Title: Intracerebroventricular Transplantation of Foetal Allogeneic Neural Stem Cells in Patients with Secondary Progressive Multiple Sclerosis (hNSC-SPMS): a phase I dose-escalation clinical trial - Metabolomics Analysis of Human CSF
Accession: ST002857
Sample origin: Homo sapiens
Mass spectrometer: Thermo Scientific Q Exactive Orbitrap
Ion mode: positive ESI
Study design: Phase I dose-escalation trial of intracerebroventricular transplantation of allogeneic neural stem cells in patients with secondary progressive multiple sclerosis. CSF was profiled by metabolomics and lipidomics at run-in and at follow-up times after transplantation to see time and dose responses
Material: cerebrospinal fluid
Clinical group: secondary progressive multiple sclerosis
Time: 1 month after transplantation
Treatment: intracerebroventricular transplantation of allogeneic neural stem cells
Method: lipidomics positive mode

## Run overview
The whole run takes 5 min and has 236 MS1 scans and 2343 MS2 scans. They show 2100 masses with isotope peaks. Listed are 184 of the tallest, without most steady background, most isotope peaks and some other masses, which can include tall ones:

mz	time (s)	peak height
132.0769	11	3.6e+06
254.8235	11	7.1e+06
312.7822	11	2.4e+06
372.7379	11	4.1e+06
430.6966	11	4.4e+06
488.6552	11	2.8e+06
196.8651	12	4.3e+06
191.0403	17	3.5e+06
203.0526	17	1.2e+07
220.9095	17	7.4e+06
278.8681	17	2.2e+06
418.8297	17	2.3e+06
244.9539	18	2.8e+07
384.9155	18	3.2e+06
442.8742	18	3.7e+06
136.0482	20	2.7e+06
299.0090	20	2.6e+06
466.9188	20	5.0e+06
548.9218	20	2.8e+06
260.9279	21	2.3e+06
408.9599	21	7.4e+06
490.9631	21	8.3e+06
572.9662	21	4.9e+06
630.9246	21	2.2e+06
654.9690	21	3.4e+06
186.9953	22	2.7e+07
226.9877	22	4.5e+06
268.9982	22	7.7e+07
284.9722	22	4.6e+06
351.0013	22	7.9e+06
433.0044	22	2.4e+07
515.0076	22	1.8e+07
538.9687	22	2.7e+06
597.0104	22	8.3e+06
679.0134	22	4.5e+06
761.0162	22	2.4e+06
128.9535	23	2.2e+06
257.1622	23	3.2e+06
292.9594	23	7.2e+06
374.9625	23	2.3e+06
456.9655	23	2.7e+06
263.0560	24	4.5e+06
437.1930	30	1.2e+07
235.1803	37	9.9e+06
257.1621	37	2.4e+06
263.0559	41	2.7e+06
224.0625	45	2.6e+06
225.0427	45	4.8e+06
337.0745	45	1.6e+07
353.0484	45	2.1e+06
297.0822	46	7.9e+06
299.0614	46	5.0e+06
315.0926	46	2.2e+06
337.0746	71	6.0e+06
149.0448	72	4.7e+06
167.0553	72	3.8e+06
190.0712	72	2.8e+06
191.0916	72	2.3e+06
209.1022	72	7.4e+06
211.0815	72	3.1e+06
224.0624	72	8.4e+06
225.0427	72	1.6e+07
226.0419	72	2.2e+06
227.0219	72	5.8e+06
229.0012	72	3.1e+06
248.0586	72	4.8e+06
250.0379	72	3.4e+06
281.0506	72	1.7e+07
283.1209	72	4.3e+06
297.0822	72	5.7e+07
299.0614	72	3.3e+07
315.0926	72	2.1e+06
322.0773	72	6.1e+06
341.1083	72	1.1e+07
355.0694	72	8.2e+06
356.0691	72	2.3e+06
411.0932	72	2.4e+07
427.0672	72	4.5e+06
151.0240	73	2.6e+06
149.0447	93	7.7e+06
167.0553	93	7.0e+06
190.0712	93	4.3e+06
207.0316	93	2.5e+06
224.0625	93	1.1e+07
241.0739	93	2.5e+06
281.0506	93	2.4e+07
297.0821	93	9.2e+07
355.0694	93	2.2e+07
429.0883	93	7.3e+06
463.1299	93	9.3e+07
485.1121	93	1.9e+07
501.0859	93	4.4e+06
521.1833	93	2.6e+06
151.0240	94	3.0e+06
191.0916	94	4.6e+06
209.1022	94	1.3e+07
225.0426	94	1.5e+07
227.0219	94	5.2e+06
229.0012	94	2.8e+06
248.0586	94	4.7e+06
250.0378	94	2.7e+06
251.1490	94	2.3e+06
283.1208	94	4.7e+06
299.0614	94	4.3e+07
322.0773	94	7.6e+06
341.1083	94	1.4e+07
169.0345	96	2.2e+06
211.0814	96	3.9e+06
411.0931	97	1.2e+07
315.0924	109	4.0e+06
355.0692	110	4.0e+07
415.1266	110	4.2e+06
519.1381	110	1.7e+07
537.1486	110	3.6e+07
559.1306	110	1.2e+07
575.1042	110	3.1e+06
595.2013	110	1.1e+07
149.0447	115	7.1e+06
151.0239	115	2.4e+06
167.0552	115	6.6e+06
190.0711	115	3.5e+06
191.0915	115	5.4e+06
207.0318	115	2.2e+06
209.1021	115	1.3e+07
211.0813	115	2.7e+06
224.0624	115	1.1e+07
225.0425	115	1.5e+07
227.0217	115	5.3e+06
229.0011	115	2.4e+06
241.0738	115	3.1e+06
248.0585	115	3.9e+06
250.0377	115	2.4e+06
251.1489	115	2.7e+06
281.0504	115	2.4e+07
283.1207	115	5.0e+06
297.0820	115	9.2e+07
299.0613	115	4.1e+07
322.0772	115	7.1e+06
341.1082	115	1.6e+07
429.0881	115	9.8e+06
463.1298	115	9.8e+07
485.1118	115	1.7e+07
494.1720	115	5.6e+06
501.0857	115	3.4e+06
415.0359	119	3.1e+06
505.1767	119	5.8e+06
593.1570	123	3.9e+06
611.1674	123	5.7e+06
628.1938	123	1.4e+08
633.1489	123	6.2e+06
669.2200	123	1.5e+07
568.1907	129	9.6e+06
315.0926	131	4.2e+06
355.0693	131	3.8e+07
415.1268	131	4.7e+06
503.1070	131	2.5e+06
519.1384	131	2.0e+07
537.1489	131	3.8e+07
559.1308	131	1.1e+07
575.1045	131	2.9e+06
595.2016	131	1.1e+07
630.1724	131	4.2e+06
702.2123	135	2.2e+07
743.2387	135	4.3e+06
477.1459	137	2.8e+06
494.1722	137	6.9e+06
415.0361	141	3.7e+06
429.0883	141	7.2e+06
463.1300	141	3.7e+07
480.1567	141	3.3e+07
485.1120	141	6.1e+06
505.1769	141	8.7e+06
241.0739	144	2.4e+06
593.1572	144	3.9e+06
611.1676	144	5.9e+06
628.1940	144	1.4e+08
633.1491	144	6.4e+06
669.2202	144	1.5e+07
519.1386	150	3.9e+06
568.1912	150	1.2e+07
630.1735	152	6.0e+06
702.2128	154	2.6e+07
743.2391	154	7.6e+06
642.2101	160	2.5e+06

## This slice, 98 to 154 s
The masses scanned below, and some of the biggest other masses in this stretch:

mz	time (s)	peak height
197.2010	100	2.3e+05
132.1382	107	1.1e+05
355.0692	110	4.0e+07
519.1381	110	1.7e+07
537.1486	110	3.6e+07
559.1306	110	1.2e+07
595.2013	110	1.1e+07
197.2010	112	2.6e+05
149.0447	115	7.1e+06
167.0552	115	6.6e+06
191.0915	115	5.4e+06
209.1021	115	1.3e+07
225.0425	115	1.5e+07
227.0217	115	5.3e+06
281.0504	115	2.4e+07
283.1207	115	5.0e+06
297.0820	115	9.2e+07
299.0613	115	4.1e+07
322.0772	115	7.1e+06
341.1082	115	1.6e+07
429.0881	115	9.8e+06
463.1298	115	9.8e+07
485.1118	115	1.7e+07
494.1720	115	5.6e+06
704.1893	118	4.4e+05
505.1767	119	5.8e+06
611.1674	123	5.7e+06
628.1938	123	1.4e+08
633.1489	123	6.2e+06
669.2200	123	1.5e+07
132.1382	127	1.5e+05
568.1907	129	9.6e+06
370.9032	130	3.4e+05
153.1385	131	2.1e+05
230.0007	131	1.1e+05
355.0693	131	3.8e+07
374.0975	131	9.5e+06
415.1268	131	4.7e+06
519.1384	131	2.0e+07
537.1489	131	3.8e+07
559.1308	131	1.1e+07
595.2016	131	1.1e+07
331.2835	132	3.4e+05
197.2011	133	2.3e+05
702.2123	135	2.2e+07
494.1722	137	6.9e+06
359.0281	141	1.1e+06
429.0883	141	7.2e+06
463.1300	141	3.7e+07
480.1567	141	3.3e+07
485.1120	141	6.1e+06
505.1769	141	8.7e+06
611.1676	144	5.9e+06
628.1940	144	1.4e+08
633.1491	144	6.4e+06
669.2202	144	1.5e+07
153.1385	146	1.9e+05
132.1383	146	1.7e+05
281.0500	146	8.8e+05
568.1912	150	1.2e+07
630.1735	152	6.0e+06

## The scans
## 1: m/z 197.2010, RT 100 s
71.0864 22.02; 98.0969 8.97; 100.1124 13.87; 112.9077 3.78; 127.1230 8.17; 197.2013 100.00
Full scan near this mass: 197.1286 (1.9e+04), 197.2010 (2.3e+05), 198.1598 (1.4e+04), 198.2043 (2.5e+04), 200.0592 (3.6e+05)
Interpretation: The ion is C12H25N2+.
Peak assignments:
71.0864 = C5H11+
98.0969 = C6H12N+ (C6H13N lost)
100.1124 = C6H14N+ (C6H11N lost)
127.1230 = C7H15N2+ (C5H10 lost)
197.2013 = C12H25N2+ (precursor)

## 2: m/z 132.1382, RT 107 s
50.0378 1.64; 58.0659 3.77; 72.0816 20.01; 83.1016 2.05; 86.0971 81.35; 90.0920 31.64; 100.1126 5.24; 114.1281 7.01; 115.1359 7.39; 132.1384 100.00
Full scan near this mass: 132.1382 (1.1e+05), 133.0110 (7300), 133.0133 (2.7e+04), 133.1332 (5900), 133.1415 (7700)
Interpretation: The ion is C7H18NO+.
Peak assignments:
58.0659 = C3H8N+ (C4H10O lost)
72.0816 = C4H10N+ (C3H8O lost)
86.0971 = C5H12N+ (C2H6O lost)
90.0920 = C4H12NO+ (C3H6 lost)
100.1126 = C6H14N+ (CH4O lost)
114.1281 = C7H16N+ (H2O lost)
132.1384 = C7H18NO+ (precursor)

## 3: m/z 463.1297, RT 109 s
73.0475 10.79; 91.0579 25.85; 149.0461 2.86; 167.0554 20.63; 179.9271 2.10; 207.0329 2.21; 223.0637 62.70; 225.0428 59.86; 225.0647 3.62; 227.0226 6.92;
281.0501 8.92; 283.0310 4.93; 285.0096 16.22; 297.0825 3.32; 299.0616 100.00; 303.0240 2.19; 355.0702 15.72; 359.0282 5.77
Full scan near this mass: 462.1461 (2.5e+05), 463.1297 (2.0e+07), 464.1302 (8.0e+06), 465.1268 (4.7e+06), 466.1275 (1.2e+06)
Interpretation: Likely siloxane background ion.

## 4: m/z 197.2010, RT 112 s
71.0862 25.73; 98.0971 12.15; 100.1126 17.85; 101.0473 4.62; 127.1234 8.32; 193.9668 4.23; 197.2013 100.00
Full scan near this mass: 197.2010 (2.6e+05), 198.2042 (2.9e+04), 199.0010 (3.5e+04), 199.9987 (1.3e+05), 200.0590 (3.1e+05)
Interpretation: The ion is C12H25N2+.
Peak assignments:
71.0862 = C5H11+
98.0971 = C6H12N+ (C6H13N lost)
100.1126 = C6H14N+ (C6H11N lost)
127.1234 = C7H15N2+ (C5H10 lost)
197.2013 = C12H25N2+ (precursor)

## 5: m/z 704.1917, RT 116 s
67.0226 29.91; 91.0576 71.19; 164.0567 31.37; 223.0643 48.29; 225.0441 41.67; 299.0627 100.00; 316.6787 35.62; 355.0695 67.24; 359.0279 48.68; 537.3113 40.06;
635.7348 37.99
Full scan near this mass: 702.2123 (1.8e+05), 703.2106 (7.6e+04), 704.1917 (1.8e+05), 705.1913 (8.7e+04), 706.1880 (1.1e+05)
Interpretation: Likely siloxane background ion.

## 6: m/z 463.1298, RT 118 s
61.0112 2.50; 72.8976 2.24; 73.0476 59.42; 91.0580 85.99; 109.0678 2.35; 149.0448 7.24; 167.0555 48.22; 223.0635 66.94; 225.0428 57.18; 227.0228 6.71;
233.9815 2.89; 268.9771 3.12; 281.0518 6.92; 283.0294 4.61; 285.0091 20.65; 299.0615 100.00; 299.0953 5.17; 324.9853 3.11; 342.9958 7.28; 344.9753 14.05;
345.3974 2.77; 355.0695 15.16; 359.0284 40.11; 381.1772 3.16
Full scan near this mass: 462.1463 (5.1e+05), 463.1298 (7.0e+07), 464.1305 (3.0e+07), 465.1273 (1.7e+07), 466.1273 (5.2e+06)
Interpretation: Likely siloxane background ion.

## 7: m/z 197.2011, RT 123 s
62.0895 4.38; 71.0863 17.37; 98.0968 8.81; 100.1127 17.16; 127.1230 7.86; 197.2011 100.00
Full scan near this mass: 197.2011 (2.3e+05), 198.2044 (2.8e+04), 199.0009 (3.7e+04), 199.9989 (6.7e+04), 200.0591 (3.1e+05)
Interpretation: The ion is C12H25N2+.
Peak assignments:
71.0863 = C5H11+
98.0968 = C6H12N+ (C6H13N lost)
100.1127 = C6H14N+ (C6H11N lost)
127.1230 = C7H15N2+ (C5H10 lost)
197.2011 = C12H25N2+ (precursor)

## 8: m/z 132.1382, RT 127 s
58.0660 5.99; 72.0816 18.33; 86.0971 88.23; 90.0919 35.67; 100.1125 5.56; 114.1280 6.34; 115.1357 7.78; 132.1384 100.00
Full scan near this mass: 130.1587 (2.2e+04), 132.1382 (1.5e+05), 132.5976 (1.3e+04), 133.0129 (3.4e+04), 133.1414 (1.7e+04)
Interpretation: The ion is C7H18NO+. Class: Organonitrogen compounds.
Peak assignments:
58.0660 = C3H8N+ (C4H10O lost)
72.0816 = C4H10N+ (C3H8O lost)
86.0971 = C5H12N+ (C2H6O lost)
90.0919 = C4H12NO+ (C3H6 lost)
100.1125 = C6H14N+ (CH4O lost)
114.1280 = C7H16N+ (H2O lost)
132.1384 = C7H18NO+ (precursor)

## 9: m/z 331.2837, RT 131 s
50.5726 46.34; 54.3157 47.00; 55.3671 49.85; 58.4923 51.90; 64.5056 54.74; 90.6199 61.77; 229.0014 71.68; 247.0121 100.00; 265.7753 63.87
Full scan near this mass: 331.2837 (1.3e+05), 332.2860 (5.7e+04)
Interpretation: The ion is C19H39O4+. This scan alone may not settle the call. Some main peaks are unassigned, so the spectrum may be mixed.

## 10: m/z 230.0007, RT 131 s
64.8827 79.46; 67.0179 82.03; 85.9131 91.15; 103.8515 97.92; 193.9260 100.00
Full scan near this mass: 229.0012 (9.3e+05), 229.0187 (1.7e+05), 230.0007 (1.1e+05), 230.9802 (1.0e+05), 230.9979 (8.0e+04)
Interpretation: Likely inorganic or metal-containing ion.

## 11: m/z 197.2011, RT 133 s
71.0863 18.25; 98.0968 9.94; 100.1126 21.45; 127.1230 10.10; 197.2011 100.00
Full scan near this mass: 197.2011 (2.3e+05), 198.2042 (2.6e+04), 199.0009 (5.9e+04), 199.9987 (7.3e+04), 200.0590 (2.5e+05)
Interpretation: The ion is C12H25N2+.
Peak assignments:
71.0863 = C5H11+
98.0968 = C6H12N+ (C6H13N lost)
100.1126 = C6H14N+ (C6H11N lost)
127.1230 = C7H15N2+ (C5H10 lost)
197.2011 = C12H25N2+ (precursor)

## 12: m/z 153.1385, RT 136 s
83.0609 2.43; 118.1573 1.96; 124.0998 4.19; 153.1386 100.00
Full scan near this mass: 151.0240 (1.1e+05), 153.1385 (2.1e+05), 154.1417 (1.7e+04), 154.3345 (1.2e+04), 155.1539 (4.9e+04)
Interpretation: The ion is C9H17N2+.
Peak assignments:
83.0609 = C4H7N2+ (C5H10 lost)
153.1386 = C9H17N2+ (precursor)

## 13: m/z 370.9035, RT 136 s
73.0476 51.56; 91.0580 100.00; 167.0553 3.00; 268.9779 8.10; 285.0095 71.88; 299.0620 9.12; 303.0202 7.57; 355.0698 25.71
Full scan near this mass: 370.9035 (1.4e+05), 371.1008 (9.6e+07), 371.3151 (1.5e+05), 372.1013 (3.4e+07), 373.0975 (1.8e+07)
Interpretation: Likely siloxane background ion. The spectrum may be mixed.

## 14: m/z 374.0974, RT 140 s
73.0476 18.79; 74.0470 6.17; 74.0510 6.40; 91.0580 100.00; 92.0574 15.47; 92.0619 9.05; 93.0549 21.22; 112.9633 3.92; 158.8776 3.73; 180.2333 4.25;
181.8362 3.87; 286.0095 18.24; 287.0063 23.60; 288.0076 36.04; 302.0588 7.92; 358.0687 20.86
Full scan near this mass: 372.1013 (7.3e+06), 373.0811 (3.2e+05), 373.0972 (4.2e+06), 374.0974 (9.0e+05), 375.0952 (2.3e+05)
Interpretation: Ranked ion formulas (unconfirmed): C15H18F2N3O4S+ 0.54. Top candidate: [M+H]+ of C15H17F2N3O4S. Assuming C15H18F2N3O4S+: peaks explained: 358.0687 C14H14F2N3O4S+, 286.0095 C10H6F2N3O3S+, 93.0549 C3H9O3+, 91.0580 C4H11S+. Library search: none.

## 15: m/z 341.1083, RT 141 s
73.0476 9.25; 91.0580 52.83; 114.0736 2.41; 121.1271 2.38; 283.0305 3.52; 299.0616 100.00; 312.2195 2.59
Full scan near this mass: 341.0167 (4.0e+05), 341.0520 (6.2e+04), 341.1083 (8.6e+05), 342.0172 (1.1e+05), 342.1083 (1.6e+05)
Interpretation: Likely siloxane background ion.

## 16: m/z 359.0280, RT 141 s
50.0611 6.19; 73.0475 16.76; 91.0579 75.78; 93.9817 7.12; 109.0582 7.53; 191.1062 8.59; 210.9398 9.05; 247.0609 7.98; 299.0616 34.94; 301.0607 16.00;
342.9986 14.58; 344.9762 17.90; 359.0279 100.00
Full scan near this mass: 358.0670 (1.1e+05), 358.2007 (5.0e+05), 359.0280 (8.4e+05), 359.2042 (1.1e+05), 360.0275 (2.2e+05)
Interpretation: Likely siloxane background ion.

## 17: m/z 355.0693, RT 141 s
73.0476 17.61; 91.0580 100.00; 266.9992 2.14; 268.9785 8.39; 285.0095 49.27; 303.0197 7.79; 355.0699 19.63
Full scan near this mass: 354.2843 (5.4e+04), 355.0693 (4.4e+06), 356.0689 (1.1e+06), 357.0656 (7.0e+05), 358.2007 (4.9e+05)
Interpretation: Likely siloxane background ion.

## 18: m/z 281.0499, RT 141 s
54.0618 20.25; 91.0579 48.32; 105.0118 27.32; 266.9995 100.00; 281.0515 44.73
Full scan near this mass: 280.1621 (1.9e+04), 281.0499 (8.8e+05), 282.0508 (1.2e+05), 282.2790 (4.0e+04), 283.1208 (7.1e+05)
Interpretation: Likely siloxane background ion.

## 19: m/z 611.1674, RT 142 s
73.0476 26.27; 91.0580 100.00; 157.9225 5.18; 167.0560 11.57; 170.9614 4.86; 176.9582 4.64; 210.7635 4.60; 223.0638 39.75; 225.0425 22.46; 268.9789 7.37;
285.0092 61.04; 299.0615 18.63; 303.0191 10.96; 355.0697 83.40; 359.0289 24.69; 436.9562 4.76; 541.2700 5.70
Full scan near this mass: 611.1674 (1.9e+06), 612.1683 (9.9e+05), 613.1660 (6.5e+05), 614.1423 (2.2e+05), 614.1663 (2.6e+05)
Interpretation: Likely siloxane background ion.

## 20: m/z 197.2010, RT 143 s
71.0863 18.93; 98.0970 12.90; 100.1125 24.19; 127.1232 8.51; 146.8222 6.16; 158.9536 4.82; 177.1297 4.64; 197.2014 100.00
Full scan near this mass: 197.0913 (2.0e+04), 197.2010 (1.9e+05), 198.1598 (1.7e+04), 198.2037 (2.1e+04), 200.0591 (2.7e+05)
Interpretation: The ion is C12H25N2+.
Peak assignments:
71.0863 = C5H11+
98.0970 = C6H12N+ (C6H13N lost)
100.1125 = C6H14N+ (C6H11N lost)
127.1232 = C7H15N2+ (C5H10 lost)
197.2014 = C12H25N2+ (precursor)

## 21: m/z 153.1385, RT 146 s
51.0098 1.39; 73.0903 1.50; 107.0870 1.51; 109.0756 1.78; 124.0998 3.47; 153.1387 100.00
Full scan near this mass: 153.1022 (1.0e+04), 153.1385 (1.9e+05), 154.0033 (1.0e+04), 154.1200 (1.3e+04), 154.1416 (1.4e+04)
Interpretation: The ion is C9H17N2+.
Peak assignments:
51.0098 = C3HN+•
109.0756 = C6H9N2+ (C3H8 lost)
153.1387 = C9H17N2+ (precursor)

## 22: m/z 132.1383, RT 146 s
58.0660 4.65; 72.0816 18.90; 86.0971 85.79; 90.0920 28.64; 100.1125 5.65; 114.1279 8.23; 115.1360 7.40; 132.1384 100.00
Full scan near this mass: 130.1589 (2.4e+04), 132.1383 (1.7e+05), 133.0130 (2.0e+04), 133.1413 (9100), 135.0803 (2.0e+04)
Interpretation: Ion C7H18NO+, likely [M+H]+ of C7H17NO; structure open.
Ranked candidates for C7H17NO [M+H]+:
0.13 N-methyl-N-propylpropan-1-amine oxide, CCC[N+](C)([O-])CCC (in silico)
0.87 other
Peak assignments:
58.0660 = C3H8N+ (C4H10O lost)
72.0816 = C4H10N+ (C3H8O lost)
86.0971 = C5H12N+ (C2H6O lost)
90.0920 = C4H12NO+ (C3H6 lost)
100.1125 = C6H14N+ (CH4O lost)
114.1279 = C7H16N+ (H2O lost)
132.1384 = C7H18NO+ (precursor)

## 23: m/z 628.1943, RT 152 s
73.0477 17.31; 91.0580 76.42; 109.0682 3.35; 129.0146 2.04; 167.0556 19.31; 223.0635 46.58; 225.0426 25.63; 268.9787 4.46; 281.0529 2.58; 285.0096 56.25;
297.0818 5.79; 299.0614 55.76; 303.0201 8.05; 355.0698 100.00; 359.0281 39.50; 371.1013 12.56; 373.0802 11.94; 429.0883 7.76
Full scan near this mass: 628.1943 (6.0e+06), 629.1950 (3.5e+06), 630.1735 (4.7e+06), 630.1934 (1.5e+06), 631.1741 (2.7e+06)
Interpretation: Likely siloxane background ion.

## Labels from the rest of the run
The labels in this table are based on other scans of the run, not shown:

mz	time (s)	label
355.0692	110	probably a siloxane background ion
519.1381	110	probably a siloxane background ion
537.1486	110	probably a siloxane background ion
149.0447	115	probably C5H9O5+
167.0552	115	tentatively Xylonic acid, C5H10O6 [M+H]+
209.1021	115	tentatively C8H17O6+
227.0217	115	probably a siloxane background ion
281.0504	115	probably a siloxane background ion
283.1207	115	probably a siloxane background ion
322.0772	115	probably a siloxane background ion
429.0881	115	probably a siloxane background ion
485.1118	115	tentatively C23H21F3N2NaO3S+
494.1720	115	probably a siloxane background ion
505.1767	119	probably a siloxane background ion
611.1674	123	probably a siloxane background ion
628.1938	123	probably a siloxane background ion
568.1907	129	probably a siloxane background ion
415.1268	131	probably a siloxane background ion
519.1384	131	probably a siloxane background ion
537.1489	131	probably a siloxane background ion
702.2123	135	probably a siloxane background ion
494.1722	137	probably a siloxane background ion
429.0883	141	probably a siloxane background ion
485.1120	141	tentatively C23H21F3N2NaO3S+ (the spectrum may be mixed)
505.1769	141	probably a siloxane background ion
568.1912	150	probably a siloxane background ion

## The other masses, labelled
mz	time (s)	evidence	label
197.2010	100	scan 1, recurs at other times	C12H25N2+ (perhaps background, or a peak's tail)
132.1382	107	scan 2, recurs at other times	C7H18NO+ (perhaps background, or a peak's tail)
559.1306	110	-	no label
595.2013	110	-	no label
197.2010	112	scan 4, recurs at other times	C12H25N2+ (perhaps background, or a peak's tail)
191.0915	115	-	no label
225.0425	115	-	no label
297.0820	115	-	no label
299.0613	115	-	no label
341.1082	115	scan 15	probably a siloxane background ion
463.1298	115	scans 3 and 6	probably a siloxane background ion
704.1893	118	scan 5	probably a siloxane background ion
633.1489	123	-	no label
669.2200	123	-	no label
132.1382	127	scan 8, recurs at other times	C7H18NO+ (perhaps background, or a peak's tail)
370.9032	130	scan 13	probably a siloxane background ion
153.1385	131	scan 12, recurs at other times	C9H17N2+ (perhaps background, or a peak's tail)
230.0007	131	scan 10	probably an inorganic or metal-containing ion
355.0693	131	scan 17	probably a siloxane background ion
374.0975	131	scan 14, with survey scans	probably an isotope peak of 371.1007
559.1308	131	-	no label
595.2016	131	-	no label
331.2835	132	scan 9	probably C19H39O4+ (the spectrum may be mixed)
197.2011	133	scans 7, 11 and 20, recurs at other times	C12H25N2+ (perhaps background, or a peak's tail)
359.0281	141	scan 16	probably a siloxane background ion
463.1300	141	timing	probably [M+H]+ of the molecule that gives 485.1120 (tentatively C23H21F3N2O3S)
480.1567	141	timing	probably [M+NH4]+ of the molecule that gives 485.1120 (tentatively C23H21F3N2O3S)
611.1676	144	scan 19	probably a siloxane background ion
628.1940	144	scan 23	probably a siloxane background ion
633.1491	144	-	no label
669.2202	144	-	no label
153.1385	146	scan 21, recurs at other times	C9H17N2+ (perhaps background, or a peak's tail)
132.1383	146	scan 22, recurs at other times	probably C7H17NO [M+H]+ (perhaps background, or a peak's tail)
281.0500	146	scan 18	probably a siloxane background ion
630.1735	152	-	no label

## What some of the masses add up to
- At 141 s, 3 masses probably come from one molecule, C23H21F3N2O3S: 485.1120 [M+Na]+, 463.1300 [M+H]+ and 480.1567 [M+NH4]+.